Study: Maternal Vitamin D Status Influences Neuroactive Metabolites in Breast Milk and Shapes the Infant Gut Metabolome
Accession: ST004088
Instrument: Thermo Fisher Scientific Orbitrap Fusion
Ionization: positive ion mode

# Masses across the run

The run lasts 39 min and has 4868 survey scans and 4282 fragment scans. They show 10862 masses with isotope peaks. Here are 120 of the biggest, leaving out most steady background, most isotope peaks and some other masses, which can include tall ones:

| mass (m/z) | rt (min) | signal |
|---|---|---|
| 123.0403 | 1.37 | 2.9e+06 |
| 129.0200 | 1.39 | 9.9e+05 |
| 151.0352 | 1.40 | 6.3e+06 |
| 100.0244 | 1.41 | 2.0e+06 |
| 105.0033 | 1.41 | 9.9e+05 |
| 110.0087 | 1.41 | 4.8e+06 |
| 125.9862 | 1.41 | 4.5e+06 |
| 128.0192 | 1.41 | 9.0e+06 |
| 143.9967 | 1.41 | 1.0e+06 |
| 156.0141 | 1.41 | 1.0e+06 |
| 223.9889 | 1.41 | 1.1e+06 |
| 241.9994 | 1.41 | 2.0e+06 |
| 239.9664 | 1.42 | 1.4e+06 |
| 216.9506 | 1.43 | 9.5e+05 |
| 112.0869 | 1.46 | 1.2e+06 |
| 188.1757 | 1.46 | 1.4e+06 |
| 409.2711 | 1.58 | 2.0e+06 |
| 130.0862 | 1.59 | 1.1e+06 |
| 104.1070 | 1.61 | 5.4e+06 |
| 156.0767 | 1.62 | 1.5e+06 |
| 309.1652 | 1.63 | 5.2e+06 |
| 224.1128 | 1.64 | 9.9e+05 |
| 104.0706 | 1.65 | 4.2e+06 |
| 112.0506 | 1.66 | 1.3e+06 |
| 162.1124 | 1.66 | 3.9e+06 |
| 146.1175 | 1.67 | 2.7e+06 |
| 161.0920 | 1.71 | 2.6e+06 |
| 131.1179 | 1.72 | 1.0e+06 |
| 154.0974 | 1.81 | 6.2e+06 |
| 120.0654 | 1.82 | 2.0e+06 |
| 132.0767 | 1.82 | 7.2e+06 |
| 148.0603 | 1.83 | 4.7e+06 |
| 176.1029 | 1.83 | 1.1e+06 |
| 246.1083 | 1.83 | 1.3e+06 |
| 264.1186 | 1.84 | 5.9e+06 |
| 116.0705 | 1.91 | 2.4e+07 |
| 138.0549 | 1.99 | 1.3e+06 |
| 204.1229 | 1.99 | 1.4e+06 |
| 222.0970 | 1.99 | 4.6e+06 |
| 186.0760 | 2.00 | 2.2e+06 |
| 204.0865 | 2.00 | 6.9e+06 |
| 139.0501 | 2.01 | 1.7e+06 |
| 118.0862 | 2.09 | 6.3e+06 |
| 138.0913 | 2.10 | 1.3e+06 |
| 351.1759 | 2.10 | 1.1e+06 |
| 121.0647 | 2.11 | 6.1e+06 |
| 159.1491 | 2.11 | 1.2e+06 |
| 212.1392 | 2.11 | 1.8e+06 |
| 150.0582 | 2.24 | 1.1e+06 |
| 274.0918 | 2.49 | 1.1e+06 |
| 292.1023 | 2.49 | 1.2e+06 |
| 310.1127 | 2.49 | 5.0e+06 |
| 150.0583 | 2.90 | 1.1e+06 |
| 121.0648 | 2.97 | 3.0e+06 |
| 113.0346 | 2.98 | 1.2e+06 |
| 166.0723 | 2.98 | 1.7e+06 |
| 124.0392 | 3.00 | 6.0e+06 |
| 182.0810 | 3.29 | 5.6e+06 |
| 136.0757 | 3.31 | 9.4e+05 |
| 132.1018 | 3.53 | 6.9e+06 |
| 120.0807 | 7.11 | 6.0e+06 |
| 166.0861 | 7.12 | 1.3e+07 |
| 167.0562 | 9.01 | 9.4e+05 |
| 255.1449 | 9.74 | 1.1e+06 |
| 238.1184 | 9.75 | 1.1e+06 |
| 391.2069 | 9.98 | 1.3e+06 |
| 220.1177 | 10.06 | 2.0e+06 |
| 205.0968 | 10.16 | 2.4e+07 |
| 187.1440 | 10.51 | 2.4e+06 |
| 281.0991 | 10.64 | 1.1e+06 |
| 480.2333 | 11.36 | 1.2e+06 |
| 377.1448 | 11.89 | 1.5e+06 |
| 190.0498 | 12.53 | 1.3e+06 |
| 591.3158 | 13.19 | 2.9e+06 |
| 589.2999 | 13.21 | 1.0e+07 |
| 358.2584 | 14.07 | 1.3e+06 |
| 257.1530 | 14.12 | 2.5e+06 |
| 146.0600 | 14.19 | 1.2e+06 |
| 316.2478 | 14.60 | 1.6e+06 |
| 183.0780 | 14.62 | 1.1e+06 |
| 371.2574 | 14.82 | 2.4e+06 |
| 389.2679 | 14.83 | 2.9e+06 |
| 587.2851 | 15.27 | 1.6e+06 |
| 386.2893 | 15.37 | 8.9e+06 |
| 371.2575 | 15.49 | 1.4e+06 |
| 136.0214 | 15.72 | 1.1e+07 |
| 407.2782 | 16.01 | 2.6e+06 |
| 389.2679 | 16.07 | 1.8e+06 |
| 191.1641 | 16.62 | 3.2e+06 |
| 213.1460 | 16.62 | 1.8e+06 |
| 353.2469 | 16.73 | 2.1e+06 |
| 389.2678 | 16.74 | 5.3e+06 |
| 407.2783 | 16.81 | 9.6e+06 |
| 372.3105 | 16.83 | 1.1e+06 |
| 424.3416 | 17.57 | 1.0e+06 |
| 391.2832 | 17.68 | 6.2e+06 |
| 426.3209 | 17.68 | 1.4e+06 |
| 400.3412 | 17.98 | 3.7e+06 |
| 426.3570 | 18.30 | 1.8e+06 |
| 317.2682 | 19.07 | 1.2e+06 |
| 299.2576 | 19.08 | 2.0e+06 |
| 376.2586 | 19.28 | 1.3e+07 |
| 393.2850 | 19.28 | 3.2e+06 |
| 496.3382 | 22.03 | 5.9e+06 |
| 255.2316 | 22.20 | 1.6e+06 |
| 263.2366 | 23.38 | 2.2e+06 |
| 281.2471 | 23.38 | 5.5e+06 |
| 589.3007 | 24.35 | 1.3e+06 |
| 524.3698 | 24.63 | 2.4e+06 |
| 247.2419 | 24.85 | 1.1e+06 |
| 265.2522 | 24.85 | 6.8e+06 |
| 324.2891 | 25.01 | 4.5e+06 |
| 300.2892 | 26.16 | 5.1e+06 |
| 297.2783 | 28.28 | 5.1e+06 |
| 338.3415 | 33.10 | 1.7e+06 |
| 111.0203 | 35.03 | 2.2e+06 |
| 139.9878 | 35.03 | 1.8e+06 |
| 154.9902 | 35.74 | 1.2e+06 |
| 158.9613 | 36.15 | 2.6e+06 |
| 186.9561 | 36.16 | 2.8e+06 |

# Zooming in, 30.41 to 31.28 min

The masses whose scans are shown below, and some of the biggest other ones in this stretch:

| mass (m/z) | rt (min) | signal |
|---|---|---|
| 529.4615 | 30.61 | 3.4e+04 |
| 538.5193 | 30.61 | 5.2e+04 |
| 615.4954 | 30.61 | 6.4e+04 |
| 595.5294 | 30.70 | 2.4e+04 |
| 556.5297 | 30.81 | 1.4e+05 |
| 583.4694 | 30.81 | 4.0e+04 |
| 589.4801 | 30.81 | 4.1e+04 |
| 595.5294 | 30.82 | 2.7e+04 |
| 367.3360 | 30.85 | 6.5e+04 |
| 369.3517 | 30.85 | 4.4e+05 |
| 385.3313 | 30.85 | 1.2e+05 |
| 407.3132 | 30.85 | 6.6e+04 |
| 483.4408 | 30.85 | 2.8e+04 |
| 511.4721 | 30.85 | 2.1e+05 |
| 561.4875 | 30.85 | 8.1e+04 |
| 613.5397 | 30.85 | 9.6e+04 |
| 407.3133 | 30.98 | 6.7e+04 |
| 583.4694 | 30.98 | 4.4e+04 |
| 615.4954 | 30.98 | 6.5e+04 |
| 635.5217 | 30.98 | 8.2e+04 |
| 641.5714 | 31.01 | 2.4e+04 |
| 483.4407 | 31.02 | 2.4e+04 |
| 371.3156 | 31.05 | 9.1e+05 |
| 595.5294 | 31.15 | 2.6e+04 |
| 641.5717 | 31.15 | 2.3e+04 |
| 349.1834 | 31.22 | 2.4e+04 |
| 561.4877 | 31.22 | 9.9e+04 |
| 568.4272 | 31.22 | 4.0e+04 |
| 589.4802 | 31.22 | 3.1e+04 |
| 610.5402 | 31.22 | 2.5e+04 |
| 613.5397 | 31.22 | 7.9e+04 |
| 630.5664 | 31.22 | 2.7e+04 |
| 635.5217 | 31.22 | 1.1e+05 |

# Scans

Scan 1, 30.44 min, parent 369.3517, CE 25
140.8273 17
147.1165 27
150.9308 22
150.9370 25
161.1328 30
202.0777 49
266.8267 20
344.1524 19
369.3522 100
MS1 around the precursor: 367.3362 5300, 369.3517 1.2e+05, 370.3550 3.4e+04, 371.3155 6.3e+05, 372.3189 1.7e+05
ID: Ion formula C27H45+; adduct and structure open. A better scan would help confirm this.

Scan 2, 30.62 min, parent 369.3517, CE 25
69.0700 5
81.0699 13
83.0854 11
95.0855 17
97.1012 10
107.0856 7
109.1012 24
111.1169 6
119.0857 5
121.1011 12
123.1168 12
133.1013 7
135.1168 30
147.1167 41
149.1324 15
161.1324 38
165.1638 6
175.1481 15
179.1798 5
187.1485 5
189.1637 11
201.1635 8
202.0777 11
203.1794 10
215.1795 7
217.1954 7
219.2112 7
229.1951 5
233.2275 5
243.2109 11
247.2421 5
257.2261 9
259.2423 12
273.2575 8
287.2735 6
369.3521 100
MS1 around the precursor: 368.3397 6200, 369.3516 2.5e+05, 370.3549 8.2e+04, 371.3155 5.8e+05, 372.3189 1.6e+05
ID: Ion formula C27H45+; adduct and structure open. Likely class: Steroids and steroid derivatives.

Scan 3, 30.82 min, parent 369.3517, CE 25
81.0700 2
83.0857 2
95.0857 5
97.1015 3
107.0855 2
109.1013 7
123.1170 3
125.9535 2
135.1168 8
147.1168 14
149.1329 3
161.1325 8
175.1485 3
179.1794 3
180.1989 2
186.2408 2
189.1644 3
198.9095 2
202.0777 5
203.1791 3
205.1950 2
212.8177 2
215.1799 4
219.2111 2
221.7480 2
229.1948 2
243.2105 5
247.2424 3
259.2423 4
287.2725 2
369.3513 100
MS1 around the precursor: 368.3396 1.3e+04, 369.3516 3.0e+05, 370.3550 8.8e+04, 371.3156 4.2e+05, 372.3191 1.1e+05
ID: Ion formula C27H45+; adduct and structure open. Likely class: Steroids and steroid derivatives.

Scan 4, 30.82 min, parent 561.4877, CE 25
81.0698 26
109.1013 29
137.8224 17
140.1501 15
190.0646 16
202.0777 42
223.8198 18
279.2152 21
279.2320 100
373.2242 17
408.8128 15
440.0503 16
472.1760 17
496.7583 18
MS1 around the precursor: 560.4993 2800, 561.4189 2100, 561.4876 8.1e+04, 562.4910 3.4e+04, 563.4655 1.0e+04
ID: Fragments: 279.2320 C18H31O2+, 109.1013 C8H13+, 81.0698 C6H9+. Tentative composition C36H65O4+.

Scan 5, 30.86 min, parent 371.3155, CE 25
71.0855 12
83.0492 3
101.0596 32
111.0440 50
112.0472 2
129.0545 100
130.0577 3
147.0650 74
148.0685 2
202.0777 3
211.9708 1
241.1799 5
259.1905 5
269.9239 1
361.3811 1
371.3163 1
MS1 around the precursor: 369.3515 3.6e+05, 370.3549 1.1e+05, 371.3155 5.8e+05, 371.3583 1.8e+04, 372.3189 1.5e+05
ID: C22H42O4, seen as [M+H]+. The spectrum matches Di(2-ethylhexyl) adipate, CCCCC(CC)COC(=O)CCCCC(=O)OCC(CC)CCCC (MSI level 2). Belongs to Lipids and lipid-like molecules > Fatty Acyls.

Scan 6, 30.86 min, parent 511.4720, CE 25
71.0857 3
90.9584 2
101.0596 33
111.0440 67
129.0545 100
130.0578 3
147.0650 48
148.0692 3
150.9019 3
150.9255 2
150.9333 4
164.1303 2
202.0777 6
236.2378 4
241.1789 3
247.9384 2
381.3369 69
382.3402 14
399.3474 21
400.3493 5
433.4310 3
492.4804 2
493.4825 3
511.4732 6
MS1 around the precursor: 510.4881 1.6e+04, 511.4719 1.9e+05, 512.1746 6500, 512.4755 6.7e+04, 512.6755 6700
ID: Ion formula C32H63O4+; adduct and structure open.

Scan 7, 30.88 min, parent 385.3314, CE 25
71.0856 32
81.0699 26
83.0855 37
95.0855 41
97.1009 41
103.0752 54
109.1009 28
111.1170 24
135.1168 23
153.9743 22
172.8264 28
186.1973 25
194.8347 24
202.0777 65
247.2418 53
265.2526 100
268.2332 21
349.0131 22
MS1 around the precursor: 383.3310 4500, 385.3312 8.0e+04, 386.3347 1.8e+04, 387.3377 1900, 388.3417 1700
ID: Ion C23H45O4+, likely [M+H]+ of C23H44O4; structure open.
Candidates for C23H44O4 [M+H]+, with the chance of each:
  (1-ethoxy-3-hydroxypropan-2-yl) (Z)-octadec-9-enoate, CCCCCCCCC=CCCCCCCCC(=O)OC(CO)COCC, p=13%
  not listed, p=87%

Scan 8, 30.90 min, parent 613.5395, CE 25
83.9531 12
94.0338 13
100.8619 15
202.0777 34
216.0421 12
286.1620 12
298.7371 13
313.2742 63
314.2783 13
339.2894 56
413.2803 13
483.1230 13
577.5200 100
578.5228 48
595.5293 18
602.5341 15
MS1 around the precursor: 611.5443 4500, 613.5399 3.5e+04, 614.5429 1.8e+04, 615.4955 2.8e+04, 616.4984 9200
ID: Fragments: 577.5200 C37H69O4+, 339.2894 C21H39O3+, 313.2742 C19H37O3+. Ion formula C37H73O6+; adduct and structure open.

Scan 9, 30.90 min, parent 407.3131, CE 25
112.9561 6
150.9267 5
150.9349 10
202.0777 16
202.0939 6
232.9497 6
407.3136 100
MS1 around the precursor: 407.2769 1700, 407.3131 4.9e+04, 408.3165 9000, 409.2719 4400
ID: Comes out with scan 7, and together they fit one molecule, C23H44O4, as [M+H]+ there and [M+Na]+ here. So this ion is probably C23H44NaO4+.

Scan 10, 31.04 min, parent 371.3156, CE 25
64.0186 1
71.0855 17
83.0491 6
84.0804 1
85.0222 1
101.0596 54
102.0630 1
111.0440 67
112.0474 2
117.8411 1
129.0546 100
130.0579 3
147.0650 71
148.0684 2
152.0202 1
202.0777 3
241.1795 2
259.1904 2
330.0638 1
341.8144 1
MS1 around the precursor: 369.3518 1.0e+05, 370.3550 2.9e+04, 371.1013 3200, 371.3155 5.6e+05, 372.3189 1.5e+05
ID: Di(2-ethylhexyl) adipate, C22H42O4, [M+H]+, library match (level 2). SMILES CCCCC(CC)COC(=O)CCCCC(=O)OCC(CC)CCCC

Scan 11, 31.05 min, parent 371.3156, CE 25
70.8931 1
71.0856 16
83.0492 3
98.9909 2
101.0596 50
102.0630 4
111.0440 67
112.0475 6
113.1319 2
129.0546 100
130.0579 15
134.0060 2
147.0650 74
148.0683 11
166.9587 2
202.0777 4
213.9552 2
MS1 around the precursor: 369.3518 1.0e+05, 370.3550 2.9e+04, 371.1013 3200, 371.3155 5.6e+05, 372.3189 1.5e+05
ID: Assigned product ions: 147.0650 C6H11O4+, 129.0546 C6H9O3+. Tentative: Di(2-ethylhexyl) adipate (C22H42O4, [M+H]+), C(=O)(CCCCC(=O)OCC(CC)CCCC)OCC(CC)CCCC, or a close isomer. Class: Fatty Acyls.

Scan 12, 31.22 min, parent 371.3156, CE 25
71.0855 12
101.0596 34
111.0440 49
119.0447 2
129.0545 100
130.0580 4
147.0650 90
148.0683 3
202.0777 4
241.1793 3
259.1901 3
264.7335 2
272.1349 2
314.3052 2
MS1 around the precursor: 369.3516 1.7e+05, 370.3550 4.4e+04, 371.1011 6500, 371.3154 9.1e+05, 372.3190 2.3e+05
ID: [M+H]+ of Di(2-ethylhexyl) adipate (C22H42O4); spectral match. C(C)C(CCCC)COC(=O)CCCCC(=O)OCC(CC)CCCC. Class: Lipids and lipid-like molecules > Fatty Acyls.

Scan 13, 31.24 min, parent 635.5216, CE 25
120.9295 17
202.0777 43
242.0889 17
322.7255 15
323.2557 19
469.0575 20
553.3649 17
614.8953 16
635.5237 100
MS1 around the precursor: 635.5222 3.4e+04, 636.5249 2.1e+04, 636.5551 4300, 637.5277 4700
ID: Ion formula C37H72NaO6+; adduct and structure open. Another ion of the same compound would help confirm this.

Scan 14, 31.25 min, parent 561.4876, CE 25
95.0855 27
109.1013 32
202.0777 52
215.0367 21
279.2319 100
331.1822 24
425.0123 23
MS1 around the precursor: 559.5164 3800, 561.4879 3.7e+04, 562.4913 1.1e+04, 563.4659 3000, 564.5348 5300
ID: Tentative composition C36H65O4+.

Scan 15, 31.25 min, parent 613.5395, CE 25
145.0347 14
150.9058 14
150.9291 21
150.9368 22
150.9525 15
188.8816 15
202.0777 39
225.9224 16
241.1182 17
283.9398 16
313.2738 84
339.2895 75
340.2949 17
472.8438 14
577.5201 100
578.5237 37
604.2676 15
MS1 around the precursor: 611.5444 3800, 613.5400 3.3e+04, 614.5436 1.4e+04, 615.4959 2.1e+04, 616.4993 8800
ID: Appears at about the same time as scan 13, and the two masses fit one molecule, C37H72O6, as [M+Na]+ there and [M+H]+ here. The ion is then C37H73O6+.

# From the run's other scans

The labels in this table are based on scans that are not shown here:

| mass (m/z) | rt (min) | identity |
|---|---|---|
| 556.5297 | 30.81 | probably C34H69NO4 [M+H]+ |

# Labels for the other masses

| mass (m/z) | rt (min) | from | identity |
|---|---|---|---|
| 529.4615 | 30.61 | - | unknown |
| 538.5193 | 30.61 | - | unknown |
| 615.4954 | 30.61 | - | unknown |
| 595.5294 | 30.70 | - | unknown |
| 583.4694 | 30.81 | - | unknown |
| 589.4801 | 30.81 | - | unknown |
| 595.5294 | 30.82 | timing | probably an in-source fragment of the molecule that gives 613.5397 (C37H73O6+) |
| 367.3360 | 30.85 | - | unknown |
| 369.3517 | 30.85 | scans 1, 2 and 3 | probably C27H45+ |
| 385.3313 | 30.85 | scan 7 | probably C23H44O4 [M+H]+ |
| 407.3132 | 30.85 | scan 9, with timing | probably [M+Na]+ of the molecule that gives 385.3313 (C23H44O4) |
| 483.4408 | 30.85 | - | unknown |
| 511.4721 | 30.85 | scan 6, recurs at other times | C32H63O4+ (perhaps background, or a peak's tail) |
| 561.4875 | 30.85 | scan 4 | tentatively C36H65O4+ |
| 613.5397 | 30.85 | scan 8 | C37H73O6+ |
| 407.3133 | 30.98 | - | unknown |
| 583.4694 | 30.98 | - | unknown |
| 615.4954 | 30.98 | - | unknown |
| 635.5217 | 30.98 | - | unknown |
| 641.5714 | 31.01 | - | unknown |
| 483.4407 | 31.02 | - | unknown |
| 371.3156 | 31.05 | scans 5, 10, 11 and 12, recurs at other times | putatively Di(2-ethylhexyl) adipate, C22H42O4 [M+H]+, usually a lab contaminant (perhaps background, or a peak's tail) |
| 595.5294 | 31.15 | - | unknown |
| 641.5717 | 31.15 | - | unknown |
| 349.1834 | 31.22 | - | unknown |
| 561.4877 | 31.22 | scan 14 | tentatively C36H65O4+ |
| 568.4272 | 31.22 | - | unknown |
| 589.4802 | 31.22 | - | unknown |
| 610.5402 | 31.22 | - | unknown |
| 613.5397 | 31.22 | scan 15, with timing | probably [M+H]+ of the molecule that gives 635.5217 (C37H72O6) |
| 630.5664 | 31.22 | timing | probably [M+NH4]+ of the molecule that gives 635.5217 (C37H72O6) |
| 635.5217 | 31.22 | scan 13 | probably C37H72NaO6+, which with 613.5397 and 630.5664 fits [M+Na]+ of C37H72O6 |

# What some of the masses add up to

- At 30.85 min, 2 masses probably come from one molecule, C23H44O4: 385.3313 [M+H]+ and 407.3132 [M+Na]+.
- At 31.22 min, 3 masses probably come from one molecule, C37H72O6: 635.5217 [M+Na]+, 613.5397 [M+H]+ and 630.5664 [M+NH4]+.